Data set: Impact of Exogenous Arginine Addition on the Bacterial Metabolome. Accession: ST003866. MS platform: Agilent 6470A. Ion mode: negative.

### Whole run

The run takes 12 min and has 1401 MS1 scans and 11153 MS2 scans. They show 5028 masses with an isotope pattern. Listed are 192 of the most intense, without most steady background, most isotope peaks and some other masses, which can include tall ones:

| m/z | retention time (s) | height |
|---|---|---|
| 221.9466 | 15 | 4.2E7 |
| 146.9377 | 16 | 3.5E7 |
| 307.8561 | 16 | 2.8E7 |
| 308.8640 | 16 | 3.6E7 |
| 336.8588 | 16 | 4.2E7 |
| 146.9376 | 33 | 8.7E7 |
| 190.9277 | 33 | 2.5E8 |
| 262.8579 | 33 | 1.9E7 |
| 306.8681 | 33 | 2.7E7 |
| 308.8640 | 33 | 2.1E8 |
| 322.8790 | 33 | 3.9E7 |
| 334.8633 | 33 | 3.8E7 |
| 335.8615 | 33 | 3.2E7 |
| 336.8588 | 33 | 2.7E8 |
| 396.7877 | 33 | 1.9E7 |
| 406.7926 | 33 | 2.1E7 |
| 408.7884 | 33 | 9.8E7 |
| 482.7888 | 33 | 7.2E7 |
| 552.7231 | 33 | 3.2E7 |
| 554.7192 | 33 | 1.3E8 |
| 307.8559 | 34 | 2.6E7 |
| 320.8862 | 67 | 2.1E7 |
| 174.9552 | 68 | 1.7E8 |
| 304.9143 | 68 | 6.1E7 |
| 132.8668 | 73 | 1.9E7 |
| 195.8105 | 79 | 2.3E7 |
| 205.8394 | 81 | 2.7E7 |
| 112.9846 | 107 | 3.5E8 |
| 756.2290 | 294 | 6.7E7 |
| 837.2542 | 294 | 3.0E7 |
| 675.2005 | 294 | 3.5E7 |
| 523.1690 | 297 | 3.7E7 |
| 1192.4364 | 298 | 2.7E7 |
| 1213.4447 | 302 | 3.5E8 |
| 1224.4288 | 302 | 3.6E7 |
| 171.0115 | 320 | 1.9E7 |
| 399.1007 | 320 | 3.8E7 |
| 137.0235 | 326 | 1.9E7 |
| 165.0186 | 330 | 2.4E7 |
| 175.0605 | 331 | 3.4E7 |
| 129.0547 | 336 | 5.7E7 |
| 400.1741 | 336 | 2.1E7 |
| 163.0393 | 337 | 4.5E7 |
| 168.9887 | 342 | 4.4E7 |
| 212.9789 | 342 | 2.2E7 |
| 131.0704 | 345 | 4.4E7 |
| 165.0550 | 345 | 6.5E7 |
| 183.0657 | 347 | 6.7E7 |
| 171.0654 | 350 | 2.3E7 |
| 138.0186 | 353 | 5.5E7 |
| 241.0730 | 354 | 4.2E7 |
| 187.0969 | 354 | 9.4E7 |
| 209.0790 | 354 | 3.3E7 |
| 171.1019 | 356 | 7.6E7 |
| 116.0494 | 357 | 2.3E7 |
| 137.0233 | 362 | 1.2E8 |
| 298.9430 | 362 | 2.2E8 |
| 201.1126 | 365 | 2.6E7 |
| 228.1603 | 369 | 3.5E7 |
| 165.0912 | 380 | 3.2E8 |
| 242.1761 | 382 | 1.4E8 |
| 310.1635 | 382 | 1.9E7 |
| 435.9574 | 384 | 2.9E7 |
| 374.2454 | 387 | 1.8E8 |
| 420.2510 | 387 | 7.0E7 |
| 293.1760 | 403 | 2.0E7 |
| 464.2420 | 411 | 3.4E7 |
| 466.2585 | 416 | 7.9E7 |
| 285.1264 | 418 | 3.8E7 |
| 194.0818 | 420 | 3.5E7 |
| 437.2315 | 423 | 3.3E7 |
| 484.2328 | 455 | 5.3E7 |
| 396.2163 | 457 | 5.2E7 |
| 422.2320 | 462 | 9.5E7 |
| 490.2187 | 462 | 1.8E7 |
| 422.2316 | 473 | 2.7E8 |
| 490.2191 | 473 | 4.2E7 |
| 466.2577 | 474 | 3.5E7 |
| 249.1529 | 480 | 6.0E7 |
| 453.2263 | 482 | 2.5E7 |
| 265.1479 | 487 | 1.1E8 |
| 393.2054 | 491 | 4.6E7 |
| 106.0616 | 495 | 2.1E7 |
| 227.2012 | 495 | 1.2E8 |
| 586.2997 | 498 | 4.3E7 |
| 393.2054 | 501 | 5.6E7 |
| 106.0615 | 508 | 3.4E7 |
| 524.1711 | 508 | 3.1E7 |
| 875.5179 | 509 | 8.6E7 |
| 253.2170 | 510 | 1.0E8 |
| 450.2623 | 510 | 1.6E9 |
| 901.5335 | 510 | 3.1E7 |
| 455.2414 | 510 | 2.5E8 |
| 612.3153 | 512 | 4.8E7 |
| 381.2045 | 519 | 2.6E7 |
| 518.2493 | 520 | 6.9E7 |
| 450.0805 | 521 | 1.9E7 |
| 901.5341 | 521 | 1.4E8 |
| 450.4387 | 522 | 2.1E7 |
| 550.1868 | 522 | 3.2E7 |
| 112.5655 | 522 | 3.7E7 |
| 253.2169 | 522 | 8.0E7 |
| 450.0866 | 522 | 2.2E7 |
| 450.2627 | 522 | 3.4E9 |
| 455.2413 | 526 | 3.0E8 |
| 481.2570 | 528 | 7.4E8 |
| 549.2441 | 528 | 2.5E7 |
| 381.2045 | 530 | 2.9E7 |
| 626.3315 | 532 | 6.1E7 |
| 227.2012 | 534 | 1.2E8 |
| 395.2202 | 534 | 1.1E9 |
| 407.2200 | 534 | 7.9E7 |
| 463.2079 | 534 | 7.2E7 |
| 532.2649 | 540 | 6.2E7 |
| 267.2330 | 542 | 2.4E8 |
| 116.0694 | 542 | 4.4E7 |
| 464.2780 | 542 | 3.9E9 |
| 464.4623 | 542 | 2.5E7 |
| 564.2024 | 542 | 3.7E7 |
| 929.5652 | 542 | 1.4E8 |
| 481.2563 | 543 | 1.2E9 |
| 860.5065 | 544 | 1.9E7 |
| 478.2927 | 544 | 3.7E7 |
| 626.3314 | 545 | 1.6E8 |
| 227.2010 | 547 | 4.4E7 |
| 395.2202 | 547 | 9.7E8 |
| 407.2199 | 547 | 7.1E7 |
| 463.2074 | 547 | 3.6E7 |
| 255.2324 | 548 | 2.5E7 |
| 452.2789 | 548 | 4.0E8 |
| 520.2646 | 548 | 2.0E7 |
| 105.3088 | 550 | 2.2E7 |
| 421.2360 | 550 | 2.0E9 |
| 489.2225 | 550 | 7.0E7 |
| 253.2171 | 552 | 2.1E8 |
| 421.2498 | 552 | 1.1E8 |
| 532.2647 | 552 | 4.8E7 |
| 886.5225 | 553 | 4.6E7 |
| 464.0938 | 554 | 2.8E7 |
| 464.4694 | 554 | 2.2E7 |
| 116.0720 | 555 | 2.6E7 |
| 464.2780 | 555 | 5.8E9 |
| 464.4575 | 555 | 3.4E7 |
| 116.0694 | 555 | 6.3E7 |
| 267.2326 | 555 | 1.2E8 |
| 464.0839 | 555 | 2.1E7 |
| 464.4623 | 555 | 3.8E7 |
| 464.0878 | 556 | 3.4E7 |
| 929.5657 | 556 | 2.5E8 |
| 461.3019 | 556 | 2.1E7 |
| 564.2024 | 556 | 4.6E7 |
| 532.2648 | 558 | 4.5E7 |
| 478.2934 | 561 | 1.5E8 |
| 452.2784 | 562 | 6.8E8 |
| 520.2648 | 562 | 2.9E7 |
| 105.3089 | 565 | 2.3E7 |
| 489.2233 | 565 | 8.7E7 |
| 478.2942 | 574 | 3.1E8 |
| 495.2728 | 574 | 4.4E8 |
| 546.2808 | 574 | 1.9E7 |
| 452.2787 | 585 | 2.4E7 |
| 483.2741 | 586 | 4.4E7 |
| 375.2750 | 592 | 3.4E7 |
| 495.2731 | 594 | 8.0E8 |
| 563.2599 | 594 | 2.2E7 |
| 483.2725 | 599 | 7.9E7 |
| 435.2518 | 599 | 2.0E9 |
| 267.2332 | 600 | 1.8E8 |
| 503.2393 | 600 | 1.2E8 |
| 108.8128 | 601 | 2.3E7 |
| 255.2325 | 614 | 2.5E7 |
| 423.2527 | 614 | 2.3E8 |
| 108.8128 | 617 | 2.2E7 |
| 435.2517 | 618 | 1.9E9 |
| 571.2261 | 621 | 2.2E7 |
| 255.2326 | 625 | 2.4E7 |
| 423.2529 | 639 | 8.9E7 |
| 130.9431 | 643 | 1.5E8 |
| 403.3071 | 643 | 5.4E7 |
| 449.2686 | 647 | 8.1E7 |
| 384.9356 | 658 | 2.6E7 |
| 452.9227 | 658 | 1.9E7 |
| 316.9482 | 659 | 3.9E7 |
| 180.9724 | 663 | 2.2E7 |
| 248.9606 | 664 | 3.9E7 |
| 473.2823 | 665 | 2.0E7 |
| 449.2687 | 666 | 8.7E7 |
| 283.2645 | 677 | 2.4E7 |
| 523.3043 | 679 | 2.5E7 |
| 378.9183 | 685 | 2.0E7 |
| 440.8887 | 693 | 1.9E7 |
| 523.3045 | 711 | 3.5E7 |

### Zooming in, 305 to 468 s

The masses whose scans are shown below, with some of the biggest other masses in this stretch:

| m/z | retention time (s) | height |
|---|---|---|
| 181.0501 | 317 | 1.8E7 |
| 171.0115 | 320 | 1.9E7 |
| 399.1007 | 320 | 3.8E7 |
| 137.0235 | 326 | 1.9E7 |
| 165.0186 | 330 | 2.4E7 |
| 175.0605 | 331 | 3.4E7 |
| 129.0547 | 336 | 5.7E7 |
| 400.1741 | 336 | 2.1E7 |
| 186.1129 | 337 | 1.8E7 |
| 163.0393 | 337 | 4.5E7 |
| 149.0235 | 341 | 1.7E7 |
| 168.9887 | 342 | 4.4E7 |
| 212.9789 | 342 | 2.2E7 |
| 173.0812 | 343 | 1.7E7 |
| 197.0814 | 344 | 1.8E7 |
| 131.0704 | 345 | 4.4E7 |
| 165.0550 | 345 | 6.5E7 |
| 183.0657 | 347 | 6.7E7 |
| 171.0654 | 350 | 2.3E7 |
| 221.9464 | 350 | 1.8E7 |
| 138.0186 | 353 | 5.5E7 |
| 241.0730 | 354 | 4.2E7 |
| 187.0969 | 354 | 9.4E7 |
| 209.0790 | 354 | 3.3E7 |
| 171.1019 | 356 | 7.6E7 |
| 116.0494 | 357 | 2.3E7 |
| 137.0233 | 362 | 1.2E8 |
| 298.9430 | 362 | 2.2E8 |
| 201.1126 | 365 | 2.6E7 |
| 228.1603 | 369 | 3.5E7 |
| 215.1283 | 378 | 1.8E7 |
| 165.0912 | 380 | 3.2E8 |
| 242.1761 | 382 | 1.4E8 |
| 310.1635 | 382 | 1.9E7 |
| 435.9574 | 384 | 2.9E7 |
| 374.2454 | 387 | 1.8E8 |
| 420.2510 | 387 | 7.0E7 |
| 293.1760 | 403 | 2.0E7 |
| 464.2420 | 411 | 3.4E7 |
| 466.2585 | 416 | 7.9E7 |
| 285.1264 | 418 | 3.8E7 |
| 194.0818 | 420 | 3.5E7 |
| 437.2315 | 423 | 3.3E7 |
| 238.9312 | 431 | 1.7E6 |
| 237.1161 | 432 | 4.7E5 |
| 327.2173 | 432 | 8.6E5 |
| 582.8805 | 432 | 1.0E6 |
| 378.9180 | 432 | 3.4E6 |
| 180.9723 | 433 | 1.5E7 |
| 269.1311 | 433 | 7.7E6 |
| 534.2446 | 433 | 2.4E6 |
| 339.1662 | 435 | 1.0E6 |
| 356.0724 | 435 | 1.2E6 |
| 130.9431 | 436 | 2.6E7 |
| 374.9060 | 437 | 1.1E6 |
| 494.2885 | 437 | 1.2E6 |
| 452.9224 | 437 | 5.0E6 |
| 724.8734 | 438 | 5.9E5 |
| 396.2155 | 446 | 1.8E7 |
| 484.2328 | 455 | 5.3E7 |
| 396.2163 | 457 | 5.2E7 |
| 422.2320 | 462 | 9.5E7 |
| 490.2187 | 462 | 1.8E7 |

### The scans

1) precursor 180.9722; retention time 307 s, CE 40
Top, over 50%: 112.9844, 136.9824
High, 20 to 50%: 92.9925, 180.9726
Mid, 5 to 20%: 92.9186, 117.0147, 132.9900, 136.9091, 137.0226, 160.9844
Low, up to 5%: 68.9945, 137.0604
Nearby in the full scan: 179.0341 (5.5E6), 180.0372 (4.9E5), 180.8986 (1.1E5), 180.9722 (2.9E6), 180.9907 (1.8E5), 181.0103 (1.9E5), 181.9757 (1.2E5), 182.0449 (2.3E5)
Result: Likely inorganic or metal-containing ion. Confidence 0.80.

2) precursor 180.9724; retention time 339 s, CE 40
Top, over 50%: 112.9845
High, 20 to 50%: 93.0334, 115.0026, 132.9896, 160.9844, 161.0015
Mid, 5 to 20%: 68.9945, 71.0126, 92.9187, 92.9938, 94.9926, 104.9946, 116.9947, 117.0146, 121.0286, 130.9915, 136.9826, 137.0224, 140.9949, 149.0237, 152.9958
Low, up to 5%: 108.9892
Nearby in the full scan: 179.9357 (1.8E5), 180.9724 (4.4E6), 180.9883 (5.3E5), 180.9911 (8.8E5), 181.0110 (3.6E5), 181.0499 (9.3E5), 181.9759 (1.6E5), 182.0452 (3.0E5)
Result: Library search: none. Formula: undetermined. Mass differences fit CO2 to 136.9826.

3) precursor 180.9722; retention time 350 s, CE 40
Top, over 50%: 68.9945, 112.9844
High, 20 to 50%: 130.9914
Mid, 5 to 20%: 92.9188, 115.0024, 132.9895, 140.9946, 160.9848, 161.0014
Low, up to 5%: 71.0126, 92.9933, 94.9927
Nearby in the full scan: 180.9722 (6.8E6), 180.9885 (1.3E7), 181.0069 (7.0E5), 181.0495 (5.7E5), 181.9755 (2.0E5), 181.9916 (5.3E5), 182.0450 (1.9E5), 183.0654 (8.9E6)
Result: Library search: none. Candidate ion formulas, none certain: C4H6O4PS- 0.28. The spectrum may be mixed.

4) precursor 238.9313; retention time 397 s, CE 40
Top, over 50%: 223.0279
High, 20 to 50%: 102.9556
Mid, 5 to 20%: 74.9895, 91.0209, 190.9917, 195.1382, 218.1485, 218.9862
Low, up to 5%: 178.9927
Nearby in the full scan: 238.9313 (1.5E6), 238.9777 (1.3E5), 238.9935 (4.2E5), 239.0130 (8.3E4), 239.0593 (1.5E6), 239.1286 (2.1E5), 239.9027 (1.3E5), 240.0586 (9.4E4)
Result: Probably not a sample metabolite as such: salt cluster ion, C3H3O6ClNa3-. A better scan would help confirm this. Confidence 0.92. The spectrum may be mixed.

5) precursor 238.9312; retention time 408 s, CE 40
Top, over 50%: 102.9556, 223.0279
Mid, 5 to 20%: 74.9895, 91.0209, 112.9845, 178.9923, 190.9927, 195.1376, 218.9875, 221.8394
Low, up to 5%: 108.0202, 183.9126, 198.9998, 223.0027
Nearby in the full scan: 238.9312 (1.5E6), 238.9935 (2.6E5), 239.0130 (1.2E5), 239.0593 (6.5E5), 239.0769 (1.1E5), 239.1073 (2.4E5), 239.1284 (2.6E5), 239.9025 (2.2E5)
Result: Probably not a sample metabolite as such: salt cluster ion, C3H3O6ClNa3-. Confidence 0.93. The spectrum may be mixed.

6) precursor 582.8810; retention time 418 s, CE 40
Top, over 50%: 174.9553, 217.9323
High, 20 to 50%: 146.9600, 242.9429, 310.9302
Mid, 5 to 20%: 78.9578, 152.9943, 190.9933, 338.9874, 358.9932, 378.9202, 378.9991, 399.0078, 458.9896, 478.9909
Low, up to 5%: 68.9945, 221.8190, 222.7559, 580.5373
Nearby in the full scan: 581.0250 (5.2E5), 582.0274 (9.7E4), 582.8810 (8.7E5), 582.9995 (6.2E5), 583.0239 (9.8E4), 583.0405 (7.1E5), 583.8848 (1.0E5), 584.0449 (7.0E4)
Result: Likely inorganic or metal-containing ion. Confidence 0.80. The spectrum may be mixed.

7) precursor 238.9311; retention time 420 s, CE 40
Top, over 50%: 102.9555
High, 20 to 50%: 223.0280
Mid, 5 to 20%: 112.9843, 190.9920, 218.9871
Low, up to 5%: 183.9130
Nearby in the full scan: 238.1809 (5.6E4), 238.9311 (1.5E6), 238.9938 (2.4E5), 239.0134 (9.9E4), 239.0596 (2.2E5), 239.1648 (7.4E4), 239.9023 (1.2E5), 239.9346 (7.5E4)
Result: Probably not a sample metabolite as such: salt cluster ion, C3H3O6ClNa3-. Confidence 0.93.

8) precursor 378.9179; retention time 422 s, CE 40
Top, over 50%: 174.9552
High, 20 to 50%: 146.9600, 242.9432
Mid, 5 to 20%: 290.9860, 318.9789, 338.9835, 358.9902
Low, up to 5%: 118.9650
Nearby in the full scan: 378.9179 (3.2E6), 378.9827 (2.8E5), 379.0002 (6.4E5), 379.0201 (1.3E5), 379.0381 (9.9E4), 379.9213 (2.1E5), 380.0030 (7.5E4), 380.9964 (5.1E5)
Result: Likely inorganic or metal-containing ion. Confidence 0.80.

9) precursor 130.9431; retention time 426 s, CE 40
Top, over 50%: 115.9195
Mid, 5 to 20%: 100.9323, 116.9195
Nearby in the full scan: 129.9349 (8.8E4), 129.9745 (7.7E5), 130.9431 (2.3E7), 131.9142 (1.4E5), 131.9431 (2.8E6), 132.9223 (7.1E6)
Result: Likely inorganic or metal-containing ion. Confidence 0.80.

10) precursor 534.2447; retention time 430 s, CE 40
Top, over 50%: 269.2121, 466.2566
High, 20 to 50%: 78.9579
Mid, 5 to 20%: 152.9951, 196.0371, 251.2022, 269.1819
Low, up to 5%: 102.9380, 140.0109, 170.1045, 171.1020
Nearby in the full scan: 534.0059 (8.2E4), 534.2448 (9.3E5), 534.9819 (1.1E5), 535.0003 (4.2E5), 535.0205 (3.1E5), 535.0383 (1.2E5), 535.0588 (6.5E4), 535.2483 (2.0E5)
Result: Likely the lipid PE 16:0 (C21H42NO8P, [M-H+HCOONa]-). This ion alone may not settle the call. Confidence 0.71.
Assigned peaks:
- 269.2121 = C16H29O3-
- 251.2022 = C16H27O2-
- 171.1020 = C9H15O3-
- 78.9579 = O3P-

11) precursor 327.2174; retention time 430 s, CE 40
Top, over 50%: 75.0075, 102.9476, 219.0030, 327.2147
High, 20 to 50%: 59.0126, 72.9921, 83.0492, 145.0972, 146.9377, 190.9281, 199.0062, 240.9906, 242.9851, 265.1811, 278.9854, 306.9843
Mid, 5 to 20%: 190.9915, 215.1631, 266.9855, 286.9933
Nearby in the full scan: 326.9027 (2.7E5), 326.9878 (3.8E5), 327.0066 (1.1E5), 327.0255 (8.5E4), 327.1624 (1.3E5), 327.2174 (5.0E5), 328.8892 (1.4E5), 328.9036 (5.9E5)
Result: Best ion formula, uncertain: C18H31O5-. The spectrum may be mixed.

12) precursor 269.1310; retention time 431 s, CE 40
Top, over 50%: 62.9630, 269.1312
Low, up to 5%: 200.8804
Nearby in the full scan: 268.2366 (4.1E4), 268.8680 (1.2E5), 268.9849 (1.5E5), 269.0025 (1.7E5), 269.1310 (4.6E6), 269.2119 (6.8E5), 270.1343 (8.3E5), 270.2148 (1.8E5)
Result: Best ion formula, uncertain: C14H22O3P-. Confidence 0.57.
Structure candidates for C14H23O3P [M-H]-, most likely first:
- 7% (2,4-ditert-butylphenyl) dihydrogen phosphite, CC(C)(C)c1ccc(OP(O)O)c(C(C)(C)C)c1
- 4% 8-phenyloctyl dihydrogen phosphite, OP(O)OCCCCCCCCc1ccccc1
- 3% (3,4-ditert-butylphenyl) dihydrogen phosphite, CC(C)(C)c1ccc(OP(O)O)cc1C(C)(C)C
- 3% (2,6-ditert-butylphenyl) dihydrogen phosphite, CC(C)(C)c1cccc(C(C)(C)C)c1OP(O)O
- 83% other

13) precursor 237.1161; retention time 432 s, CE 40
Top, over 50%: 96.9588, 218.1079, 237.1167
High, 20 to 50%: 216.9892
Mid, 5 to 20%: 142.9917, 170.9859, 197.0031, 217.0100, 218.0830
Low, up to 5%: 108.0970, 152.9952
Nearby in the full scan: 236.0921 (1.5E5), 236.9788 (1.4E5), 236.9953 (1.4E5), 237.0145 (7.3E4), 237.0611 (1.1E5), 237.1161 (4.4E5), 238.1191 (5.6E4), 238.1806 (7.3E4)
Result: Likely formula C10H22O4S ([M-H]-, ion C10H21O4S-). The spectrum may be mixed.

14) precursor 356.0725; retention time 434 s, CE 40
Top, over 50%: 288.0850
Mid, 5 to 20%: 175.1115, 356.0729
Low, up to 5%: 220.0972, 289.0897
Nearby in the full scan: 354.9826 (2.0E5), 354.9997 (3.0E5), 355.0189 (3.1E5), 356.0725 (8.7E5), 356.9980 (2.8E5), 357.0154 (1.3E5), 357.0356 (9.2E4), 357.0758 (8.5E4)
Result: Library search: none. Candidate ion formulas, none certain: C14H18N3O4S2- 0.15.

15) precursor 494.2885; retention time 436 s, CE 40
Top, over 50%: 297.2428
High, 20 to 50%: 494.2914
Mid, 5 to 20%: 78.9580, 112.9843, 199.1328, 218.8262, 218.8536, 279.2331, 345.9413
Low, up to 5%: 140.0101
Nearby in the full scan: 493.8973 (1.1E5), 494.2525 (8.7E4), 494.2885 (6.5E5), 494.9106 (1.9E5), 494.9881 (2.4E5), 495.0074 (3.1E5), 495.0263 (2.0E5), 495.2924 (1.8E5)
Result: Likely formula C23H46NO8P ([M-H]-, ion C23H45NO8P-). A better scan would help confirm this. Confidence 0.92. The spectrum may be mixed.
Assigned peaks:
- 494.2914 = C23H45NO8P- (precursor)
- 297.2428 = C18H33O3- loss of C5H12NO5P
- 279.2331 = C18H31O2-
- 199.1328 = C11H19O3-
- 140.0101 = C2H7NO4P-
- 78.9580 = O3P-

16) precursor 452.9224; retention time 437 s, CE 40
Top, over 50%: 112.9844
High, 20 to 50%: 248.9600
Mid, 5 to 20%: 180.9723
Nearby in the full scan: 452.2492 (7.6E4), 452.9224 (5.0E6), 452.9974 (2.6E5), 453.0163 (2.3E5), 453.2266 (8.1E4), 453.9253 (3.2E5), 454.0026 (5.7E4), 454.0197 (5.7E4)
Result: Likely inorganic or metal-containing ion. Confidence 0.80.

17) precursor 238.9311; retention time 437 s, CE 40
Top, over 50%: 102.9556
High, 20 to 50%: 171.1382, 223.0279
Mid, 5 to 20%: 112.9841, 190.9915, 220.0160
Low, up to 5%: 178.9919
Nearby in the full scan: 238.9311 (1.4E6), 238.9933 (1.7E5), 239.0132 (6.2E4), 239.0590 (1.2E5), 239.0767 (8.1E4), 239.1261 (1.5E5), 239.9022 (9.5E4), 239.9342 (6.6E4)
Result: Probably not a sample metabolite as such: salt cluster ion, C3H3O6ClNa3-. Confidence 0.93.

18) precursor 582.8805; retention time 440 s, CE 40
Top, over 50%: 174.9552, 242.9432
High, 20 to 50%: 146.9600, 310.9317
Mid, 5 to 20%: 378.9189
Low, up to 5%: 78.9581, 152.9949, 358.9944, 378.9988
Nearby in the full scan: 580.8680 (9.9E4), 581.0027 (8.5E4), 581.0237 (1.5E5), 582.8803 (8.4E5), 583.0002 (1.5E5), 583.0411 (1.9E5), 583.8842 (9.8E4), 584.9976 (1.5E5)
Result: Likely inorganic or metal-containing ion. Confidence 0.80.

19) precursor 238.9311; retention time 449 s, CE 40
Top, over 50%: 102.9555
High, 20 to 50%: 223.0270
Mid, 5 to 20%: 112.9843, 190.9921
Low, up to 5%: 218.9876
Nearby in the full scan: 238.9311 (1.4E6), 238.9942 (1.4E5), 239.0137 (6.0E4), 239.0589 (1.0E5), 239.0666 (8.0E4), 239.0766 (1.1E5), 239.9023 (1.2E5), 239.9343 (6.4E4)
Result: Probably not a sample metabolite as such: salt cluster ion, C3H3O6ClNa3-. Confidence 0.93.

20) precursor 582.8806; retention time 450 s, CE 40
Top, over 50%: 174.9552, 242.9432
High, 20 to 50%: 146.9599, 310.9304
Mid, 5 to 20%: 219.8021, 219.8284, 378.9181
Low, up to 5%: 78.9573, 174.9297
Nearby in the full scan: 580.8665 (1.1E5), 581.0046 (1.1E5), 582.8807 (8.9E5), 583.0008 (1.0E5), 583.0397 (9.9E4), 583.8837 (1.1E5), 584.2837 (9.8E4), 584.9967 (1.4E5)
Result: Likely inorganic or metal-containing ion. Confidence 0.80.

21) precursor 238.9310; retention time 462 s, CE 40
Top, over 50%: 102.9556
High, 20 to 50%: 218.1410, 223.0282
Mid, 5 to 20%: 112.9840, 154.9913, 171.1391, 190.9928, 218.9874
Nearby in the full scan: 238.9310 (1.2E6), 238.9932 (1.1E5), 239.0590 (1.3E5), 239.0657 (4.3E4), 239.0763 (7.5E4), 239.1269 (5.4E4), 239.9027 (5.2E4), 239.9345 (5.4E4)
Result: Probably not a sample metabolite as such: salt cluster ion, C3H3O6ClNa3-. Confidence 0.93.

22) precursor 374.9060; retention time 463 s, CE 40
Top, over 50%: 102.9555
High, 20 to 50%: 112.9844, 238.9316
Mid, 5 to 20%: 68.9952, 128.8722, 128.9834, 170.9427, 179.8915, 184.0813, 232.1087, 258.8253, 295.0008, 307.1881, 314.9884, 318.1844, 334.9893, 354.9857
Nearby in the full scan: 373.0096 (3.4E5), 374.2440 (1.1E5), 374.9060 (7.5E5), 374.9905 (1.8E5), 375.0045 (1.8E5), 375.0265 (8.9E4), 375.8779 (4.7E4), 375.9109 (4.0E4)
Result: Likely inorganic or metal-containing ion. A better scan would help confirm this. Confidence 0.78.

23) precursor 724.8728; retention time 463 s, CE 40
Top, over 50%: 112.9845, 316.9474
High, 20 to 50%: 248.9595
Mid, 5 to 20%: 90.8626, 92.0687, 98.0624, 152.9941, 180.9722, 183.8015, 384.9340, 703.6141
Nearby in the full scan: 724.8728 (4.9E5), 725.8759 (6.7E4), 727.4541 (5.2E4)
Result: Probably not a sample metabolite as such: salt cluster ion, C11H7O18F6Na8-. Confidence 0.87.

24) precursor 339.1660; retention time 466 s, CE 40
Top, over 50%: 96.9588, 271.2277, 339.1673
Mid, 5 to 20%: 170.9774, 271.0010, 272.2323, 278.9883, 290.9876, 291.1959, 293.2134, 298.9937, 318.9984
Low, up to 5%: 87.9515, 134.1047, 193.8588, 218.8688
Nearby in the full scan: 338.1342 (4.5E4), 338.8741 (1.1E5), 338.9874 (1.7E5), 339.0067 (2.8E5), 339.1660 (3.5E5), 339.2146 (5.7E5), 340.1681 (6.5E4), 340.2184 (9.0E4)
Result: Best ion formula, uncertain: C15H31O4S2-. A better scan would help confirm this. The spectrum may be mixed.

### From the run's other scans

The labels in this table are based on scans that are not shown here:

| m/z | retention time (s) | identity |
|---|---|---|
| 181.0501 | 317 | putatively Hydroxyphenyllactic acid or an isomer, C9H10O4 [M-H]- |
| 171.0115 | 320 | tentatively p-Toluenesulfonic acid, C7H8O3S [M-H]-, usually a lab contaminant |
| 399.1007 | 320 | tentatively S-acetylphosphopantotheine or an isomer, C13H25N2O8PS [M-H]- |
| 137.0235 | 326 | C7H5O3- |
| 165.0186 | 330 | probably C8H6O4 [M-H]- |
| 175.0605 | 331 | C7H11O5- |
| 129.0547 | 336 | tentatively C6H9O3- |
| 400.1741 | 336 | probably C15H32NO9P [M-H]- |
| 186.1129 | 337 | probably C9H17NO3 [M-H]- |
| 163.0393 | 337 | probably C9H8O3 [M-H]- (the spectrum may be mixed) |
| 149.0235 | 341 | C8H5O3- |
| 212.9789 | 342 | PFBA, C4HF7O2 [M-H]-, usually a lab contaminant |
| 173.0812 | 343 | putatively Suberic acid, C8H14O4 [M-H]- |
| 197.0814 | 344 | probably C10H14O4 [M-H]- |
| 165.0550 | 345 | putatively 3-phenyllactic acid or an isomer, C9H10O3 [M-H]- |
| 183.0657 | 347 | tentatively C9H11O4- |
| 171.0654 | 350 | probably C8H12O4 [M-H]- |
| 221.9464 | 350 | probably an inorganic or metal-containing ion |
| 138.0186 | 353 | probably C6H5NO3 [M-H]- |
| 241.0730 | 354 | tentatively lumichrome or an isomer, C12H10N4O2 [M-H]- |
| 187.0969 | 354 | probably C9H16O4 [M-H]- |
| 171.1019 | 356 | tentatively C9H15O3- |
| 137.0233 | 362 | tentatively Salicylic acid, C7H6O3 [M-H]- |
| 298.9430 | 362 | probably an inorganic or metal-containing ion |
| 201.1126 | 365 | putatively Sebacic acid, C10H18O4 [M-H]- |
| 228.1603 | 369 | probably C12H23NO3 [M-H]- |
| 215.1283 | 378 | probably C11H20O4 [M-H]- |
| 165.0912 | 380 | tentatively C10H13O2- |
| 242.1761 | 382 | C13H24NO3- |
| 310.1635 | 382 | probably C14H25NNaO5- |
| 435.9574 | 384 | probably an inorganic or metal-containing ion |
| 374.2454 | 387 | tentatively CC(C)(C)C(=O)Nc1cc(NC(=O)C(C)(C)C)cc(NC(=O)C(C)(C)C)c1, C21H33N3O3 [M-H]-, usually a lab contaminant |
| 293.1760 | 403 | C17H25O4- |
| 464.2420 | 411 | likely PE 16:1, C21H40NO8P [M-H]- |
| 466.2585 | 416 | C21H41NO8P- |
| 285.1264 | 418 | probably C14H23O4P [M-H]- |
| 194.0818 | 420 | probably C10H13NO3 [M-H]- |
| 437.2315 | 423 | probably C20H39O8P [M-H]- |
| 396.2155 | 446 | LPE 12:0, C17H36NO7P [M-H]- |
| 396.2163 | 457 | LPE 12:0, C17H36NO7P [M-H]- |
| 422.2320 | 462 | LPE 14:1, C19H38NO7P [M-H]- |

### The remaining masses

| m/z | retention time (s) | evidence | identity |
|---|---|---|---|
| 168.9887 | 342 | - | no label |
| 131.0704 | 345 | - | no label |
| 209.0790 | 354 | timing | probably [M+Na-2H]- of the molecule that gives 187.0969 (C9H16O4) |
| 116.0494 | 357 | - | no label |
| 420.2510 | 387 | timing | probably [M+HCOO]- of the molecule that gives 374.2454 (C21H33N3O3), usually a lab contaminant |
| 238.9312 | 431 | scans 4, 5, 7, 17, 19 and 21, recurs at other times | probably a salt cluster ion (perhaps background, or a peak's tail) |
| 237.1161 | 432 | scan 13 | probably C10H22O4S [M-H]- (the spectrum may be mixed) |
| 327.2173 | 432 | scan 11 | tentatively C18H31O5- (the spectrum may be mixed) |
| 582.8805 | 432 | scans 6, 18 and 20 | probably an inorganic or metal-containing ion |
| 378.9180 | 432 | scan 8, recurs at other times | probably an inorganic or metal-containing ion (perhaps background, or a peak's tail) |
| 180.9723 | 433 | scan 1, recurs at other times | probably an inorganic or metal-containing ion (perhaps background, or a peak's tail) |
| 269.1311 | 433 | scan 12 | tentatively C14H22O3P- |
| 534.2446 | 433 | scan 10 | likely PE 16:0, C21H42NO8P [M-H+HCOONa]- |
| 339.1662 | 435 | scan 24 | tentatively C15H31O4S2- (the spectrum may be mixed) |
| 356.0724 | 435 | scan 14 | no label |
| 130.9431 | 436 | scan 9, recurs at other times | probably an inorganic or metal-containing ion (perhaps background, or a peak's tail) |
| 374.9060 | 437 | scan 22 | probably an inorganic or metal-containing ion |
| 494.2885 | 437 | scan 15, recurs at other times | probably C23H46NO8P [M-H]- (the spectrum may be mixed) (perhaps background, or a peak's tail) |
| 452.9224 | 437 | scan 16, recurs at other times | probably an inorganic or metal-containing ion (perhaps background, or a peak's tail) |
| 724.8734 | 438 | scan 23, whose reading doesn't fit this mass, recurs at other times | no label (perhaps background, or a peak's tail) |
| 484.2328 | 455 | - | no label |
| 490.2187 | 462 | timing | probably [M-H+HCOONa]- of the molecule that gives 422.2320 (LPE 14:1) |

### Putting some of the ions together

- At 354 s, 2 masses probably come from one molecule, C9H16O4: 187.0969 [M-H]- and 209.0790 [M+Na-2H]-.
- At 387 s, 2 masses probably come from one molecule, tentatively CC(C)(C)C(=O)Nc1cc(NC(=O)C(C)(C)C)cc(NC(=O)C(C)(C)C)c1 (C21H33N3O3), usually a lab contaminant: 374.2454 [M-H]- and 420.2510 [M+HCOO]-.
- At 462 s, 2 masses probably come from one molecule, LPE 14:1 (C19H38NO7P): 422.2320 [M-H]- and 490.2187 [M-H+HCOONa]-.